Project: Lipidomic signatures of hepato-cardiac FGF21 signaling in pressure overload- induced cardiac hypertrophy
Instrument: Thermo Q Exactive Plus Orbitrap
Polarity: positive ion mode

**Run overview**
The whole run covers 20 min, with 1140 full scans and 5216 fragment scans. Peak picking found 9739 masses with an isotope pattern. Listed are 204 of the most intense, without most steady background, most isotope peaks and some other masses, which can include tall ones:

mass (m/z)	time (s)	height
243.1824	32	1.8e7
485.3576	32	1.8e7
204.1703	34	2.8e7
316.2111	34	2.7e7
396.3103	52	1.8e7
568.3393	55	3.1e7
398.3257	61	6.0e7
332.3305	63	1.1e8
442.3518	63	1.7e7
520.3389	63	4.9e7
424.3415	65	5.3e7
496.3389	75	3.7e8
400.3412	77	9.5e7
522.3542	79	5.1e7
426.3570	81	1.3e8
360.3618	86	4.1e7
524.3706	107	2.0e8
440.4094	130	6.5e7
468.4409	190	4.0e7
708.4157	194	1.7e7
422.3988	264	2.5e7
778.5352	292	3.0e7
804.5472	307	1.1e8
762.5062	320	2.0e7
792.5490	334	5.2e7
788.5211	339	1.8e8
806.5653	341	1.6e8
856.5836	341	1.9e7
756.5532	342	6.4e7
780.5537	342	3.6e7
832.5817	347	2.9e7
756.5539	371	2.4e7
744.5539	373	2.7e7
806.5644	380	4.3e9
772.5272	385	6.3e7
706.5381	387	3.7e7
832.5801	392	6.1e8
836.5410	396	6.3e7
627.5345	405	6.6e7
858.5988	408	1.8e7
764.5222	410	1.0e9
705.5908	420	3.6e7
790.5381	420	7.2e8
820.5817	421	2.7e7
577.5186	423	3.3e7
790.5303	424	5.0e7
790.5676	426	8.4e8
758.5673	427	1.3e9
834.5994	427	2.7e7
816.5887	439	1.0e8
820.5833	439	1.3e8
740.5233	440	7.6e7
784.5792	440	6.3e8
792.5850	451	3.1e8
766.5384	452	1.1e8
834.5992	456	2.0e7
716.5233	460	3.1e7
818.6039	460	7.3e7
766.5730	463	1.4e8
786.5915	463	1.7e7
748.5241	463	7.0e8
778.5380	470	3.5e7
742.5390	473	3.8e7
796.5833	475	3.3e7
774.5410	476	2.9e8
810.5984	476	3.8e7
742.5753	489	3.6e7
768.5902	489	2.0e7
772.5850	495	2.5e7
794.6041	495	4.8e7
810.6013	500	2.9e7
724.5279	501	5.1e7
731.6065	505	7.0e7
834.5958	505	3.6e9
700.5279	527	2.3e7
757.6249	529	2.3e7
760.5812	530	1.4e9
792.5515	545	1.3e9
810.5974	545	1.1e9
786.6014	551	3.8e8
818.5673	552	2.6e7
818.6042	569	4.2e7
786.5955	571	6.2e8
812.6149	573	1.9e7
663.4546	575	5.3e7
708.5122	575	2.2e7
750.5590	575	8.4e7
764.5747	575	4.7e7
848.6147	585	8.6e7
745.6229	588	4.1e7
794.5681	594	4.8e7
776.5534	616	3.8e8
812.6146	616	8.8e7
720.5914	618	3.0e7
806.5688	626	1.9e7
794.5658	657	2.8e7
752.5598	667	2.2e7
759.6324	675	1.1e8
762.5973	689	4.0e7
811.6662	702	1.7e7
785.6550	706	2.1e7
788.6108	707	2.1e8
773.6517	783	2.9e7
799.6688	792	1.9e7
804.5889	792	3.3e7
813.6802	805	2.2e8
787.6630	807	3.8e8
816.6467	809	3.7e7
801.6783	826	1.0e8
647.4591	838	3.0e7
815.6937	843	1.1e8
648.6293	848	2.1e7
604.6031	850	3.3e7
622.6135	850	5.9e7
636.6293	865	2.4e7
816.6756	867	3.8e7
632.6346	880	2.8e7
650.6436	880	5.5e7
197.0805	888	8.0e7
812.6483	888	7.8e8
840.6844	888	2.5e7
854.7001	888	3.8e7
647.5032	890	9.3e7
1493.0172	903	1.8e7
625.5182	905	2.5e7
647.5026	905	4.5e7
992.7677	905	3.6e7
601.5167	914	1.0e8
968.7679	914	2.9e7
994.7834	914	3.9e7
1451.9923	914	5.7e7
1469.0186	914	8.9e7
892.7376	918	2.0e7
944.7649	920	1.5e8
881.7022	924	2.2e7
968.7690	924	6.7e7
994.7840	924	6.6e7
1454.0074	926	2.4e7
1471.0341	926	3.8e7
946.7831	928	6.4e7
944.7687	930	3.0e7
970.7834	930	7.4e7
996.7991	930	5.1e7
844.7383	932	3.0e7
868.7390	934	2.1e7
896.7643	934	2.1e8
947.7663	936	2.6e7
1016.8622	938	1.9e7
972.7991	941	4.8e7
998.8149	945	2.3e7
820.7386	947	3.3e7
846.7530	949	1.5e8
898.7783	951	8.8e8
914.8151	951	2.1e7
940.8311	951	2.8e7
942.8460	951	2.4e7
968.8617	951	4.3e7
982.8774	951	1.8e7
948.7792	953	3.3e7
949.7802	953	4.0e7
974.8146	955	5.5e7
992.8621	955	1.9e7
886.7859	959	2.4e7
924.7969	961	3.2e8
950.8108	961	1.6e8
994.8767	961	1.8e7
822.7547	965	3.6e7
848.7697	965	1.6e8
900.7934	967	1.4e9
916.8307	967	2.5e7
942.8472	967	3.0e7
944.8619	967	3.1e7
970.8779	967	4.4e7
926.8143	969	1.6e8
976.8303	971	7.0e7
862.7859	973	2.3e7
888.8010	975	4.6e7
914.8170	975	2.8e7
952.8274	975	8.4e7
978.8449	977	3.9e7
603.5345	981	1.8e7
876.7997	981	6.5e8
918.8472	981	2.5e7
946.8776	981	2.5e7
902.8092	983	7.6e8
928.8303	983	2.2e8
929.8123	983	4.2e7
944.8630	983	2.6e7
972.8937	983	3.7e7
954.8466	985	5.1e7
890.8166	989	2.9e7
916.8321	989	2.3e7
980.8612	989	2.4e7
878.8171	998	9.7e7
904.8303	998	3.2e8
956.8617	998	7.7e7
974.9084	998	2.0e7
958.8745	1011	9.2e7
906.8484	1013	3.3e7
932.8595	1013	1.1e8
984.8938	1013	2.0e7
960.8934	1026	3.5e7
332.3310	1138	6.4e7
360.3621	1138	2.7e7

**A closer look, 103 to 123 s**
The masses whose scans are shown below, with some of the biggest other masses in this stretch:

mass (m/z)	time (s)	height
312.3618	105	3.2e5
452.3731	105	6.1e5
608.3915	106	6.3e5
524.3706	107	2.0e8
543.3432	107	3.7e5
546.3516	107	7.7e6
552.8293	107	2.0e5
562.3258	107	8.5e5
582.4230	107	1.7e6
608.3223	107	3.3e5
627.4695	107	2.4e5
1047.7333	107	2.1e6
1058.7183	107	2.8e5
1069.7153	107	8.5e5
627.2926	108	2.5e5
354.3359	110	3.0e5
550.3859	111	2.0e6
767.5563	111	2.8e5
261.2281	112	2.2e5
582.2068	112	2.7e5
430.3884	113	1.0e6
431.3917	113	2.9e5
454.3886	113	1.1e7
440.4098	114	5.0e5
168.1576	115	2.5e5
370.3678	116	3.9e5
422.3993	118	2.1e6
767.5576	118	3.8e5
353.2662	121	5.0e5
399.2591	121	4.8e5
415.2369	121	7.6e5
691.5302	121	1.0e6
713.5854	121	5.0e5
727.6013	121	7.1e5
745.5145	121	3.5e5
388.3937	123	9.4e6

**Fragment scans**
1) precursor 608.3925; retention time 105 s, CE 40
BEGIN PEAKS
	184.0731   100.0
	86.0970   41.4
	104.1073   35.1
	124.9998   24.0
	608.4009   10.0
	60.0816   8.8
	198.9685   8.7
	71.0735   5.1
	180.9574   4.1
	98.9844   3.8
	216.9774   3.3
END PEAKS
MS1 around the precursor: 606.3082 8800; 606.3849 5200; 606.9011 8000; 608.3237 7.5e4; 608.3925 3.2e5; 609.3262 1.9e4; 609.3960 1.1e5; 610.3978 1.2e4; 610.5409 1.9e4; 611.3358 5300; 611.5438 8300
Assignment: Assigned ions: 184.0731 C5H15NO4P+, 86.0970 C5H12N+. A weak lead: PC 22:1;O, C30H58NO9P, [M+H]+. Confidence 0.78.

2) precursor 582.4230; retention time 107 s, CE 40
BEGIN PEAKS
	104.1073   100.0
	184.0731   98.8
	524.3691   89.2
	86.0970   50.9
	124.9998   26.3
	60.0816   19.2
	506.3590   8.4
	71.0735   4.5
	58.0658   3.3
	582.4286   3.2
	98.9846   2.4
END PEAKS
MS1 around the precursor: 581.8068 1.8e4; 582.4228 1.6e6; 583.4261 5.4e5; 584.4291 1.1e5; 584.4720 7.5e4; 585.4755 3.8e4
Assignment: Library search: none. No formula scored well. Small ions: 104.1073 C5H14NO+, 86.0970 C5H12N+, 60.0816 C3H10N+. Often a marker: 104.1073 (choline); isomers are possible.

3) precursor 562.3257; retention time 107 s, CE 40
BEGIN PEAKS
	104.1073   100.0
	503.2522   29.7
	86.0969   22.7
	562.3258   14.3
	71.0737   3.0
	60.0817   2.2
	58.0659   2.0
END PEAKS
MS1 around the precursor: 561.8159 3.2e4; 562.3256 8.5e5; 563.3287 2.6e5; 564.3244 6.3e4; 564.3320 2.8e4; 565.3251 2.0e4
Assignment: Assigned product ions: 503.2522 C23H45KO7P+, 104.1073 C5H14NO+. A weak lead: LPC 18:0, C26H54NO7P, [M+K]+. Confidence 0.56.

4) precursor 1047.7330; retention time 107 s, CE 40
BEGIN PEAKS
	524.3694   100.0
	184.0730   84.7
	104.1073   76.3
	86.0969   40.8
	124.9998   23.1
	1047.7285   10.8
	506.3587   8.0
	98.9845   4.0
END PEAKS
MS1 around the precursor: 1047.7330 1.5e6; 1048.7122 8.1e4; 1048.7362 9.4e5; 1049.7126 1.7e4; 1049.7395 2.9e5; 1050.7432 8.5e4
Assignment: Comes out with scan 3, and together they fit one molecule, C26H54NO7P, as [M+K]+ there and [2M+H]+ here. So this ion is probably C52H109N2O14P2+.

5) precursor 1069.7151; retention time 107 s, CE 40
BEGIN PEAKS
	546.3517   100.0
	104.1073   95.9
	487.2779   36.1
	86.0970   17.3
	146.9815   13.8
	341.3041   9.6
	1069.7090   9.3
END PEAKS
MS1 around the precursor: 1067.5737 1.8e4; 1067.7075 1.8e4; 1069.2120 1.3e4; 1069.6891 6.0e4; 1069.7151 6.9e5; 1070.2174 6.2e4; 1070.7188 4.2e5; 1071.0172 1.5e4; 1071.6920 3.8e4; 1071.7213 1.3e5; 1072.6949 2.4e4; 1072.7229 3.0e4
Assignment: Appears at about the same time as scan 3, and together they fit one molecule, C26H54NO7P, as [M+K]+ there and [2M+Na]+ here. The ion is then C52H108N2NaO14P2+.

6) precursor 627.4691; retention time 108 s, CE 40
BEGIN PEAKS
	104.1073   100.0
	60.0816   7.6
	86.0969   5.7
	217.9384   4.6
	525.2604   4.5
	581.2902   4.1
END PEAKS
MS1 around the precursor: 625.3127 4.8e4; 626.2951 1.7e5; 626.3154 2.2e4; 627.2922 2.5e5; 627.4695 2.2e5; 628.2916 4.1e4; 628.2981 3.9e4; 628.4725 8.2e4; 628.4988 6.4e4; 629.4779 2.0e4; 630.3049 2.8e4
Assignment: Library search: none. No formula scored well. Small ions: 104.1073 C5H14NO+, 86.0969 C5H12N+, 60.0816 C3H10N+. Often a marker: 104.1073 (choline); isomers are possible. The spectrum may be mixed.

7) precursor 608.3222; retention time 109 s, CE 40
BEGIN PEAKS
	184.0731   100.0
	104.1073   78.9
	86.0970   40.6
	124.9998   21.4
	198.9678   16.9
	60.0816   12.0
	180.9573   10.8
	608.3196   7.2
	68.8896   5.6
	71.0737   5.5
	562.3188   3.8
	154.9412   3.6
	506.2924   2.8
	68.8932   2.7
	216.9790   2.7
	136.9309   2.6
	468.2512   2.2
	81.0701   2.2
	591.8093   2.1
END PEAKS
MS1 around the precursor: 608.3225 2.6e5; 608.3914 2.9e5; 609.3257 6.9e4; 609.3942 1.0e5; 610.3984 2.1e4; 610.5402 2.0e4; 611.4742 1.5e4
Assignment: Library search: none. No formula scored well. Small ions: 104.1073 C5H14NO+, 86.0970 C5H12N+, 60.0816 C3H10N+. Often a marker: 104.1073 (choline); isomers are possible. The spectrum may be mixed.

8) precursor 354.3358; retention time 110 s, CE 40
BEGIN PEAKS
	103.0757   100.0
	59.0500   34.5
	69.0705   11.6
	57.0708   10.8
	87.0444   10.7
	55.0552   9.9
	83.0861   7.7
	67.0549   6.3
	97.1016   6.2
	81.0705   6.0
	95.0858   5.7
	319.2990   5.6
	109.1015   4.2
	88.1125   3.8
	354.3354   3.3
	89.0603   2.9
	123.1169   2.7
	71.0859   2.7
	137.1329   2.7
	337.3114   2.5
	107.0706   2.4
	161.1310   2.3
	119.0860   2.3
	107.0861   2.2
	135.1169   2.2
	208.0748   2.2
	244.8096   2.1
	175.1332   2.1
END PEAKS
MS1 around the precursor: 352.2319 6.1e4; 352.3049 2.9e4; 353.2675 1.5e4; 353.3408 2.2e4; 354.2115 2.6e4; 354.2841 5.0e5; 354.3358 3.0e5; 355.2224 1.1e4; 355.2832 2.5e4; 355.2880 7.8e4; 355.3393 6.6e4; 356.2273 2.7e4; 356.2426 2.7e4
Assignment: Assigned ions: 103.0757 C5H11O2+, 69.0705 C5H9+, 59.0500 C3H7O+. Tentative composition C22H44NO2+. Confidence 0.50. The spectrum may be mixed.

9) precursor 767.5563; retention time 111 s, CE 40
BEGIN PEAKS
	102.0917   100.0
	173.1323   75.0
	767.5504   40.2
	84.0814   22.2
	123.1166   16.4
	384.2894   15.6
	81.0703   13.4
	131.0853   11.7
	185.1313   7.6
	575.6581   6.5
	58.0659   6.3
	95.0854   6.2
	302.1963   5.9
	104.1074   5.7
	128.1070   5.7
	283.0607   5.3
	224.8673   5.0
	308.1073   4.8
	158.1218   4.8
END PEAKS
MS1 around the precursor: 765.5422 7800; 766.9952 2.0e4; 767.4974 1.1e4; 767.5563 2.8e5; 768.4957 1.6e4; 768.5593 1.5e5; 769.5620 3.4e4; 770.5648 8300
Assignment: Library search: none. No formula scored well. Small ions: 131.0853 C10H11+, 123.1166 C9H15+, 84.0814 C5H10N+, 81.0703 C6H9+, 58.0659 C3H8N+. Often a marker: 84.0814 (lysine or pipecolate immonium); isomers are possible.

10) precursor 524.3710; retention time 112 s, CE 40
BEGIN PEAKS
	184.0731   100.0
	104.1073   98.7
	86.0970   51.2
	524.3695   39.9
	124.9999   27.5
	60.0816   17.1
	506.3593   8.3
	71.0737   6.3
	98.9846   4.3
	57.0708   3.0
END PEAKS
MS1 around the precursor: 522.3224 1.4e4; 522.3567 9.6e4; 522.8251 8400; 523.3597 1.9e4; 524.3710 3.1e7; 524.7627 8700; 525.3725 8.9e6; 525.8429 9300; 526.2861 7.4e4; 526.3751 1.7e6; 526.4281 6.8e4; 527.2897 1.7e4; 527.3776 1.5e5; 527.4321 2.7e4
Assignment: Appears at about the same time as scan 3, and together they fit one molecule, C26H54NO7P, as [M+K]+ there and [M+H]+ here. Assigned ions: 506.3593 C26H53NO6P+, 184.0731 C5H15NO4P+, 124.9999 C2H6O4P+, 104.1073 C5H14NO+, 86.0970 C5H12N+, 60.0816 C3H10N+. LPC 18:0, C26H54NO7P, [M+H]+; lysophosphatidylcholine by its class-specific fragments. Branching and the place of the chain on the backbone are not determined.

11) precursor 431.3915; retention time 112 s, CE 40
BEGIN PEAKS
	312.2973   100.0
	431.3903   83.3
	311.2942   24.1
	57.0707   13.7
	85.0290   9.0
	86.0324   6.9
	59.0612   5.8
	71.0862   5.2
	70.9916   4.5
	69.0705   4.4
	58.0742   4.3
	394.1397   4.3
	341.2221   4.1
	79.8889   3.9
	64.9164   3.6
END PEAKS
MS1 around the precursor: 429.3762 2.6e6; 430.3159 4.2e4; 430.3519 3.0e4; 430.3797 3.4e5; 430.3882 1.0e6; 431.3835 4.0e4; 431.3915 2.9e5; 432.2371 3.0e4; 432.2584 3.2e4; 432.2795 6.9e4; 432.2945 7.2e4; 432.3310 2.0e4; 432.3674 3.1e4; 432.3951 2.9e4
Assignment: Tentative composition C25H52NO4+. The selected precursor is its M+1 isotope peak.

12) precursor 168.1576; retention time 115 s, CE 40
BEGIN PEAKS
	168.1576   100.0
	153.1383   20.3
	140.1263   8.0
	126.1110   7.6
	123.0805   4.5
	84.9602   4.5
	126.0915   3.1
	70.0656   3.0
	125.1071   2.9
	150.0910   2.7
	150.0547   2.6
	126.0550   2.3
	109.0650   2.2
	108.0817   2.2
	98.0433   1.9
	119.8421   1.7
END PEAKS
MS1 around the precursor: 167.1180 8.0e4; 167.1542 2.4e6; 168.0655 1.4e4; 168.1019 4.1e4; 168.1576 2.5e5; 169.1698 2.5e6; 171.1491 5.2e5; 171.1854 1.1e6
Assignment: Composition C10H19N2+; not identified further. The selected precursor is its M+1 isotope peak.

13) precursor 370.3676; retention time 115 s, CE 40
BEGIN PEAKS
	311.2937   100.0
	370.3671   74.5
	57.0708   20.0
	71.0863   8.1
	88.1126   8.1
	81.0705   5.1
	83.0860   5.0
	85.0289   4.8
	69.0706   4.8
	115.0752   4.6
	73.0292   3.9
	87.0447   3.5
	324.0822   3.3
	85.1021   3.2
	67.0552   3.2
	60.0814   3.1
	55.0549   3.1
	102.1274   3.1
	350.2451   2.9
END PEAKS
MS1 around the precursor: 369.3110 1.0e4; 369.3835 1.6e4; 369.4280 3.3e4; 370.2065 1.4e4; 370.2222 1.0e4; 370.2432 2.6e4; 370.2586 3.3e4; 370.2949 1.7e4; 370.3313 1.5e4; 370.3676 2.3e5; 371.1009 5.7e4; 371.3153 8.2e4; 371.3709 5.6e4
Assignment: Likely Choline stearate, CCCCCCCCCCCCCCCCCC(=O)OCC[N+](C)(C)C or a close isomer (C23H48NO2, [M]+). Confidence 0.75. Class: Organonitrogen compounds.

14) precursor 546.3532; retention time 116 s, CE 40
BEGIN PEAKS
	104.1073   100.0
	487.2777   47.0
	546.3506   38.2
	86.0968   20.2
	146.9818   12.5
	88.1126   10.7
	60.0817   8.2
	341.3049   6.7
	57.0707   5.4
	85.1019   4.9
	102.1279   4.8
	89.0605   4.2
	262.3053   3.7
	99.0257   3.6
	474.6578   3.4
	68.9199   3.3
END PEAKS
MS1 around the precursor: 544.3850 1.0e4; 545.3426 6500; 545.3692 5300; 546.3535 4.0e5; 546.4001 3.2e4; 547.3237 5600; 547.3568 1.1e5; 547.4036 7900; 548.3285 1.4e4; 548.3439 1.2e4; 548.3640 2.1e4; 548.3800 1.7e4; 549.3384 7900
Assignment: Elutes with scan 10, and together they fit one molecule, C26H54NO7P, as [M+H]+ there and [M+Na]+ here. So this ion is probably C26H54NNaO7P+.

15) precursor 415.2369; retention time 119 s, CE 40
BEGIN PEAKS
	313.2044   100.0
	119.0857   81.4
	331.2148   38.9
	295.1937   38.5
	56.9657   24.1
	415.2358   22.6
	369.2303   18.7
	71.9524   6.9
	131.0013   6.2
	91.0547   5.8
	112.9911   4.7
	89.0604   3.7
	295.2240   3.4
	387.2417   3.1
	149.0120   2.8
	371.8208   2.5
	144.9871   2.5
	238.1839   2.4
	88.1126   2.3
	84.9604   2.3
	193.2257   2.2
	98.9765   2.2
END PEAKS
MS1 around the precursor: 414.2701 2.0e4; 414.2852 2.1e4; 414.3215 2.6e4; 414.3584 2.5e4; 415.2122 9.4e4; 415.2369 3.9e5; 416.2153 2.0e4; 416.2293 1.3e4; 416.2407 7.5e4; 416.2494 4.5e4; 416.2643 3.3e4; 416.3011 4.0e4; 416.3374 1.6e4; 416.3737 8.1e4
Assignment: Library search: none. No formula scored well. Small ions: 119.0857 C9H11+, 91.0547 C7H7+.

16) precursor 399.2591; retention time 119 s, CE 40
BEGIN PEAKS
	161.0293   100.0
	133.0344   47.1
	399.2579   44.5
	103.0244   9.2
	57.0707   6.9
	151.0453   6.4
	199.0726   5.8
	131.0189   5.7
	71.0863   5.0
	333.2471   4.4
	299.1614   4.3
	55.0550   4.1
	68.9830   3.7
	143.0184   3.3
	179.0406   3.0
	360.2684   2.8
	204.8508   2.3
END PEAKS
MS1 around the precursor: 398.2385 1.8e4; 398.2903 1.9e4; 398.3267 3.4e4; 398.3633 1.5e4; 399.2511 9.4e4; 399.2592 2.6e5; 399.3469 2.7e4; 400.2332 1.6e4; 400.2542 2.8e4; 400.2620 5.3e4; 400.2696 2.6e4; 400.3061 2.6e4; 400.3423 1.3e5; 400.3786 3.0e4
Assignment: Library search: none. No formula scored well. Small ions: 71.0863 C5H11+, 57.0707 C4H9+.

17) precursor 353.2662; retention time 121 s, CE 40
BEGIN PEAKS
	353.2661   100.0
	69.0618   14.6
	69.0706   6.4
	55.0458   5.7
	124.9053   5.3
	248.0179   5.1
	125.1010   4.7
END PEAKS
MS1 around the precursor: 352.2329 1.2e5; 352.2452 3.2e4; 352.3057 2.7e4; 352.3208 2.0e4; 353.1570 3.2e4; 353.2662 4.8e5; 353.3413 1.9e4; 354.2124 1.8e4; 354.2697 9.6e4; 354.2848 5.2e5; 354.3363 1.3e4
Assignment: Tentative composition C19H38NaO4+. This scan alone may not settle the call.

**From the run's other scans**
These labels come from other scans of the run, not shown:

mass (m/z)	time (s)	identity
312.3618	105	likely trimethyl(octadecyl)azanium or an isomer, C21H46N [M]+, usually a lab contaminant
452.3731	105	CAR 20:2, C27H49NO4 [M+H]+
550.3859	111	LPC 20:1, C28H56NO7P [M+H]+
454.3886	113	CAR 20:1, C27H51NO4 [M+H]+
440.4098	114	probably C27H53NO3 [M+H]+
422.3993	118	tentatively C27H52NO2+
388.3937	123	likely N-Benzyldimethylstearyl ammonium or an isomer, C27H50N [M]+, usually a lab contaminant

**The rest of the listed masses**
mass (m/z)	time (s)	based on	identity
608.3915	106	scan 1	tentatively PC 22:1;O, C30H58NO9P [M+H]+
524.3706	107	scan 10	LPC 18:0, C26H54NO7P [M+H]+
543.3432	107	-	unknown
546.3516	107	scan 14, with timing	probably [M+Na]+ of the molecule that gives 524.3706 (LPC 18:0)
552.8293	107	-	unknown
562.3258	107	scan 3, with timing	probably [M+K]+ of the molecule that gives 524.3706 (LPC 18:0)
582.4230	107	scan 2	unknown
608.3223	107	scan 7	unknown
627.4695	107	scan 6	unknown
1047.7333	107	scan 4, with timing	probably [2M+H]+ of the molecule that gives 524.3706 (LPC 18:0)
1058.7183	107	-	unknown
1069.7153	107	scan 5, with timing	probably [2M+Na]+ of the molecule that gives 524.3706 (LPC 18:0)
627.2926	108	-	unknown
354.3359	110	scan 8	tentatively C22H44NO2+ (the spectrum may be mixed)
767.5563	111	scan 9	unknown
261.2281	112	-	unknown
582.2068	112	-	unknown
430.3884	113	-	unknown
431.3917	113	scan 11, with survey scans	probably an isotope peak of 430.3884
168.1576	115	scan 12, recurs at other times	perhaps an isotope peak of C10H19N2+ (perhaps background, or a peak's tail)
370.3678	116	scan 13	likely Choline stearate or an isomer, C23H48NO2 [M]+
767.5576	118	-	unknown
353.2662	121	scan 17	tentatively C19H38NaO4+
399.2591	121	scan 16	unknown
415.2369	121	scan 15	unknown
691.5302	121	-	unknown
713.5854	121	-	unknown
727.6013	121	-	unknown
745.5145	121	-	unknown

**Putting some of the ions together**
- At 107 s, 5 masses probably come from one molecule, LPC 18:0 (C26H54NO7P): 524.3706 [M+H]+, 546.3516 [M+Na]+, 562.3258 [M+K]+, 1047.7333 [2M+H]+ and 1069.7153 [2M+Na]+.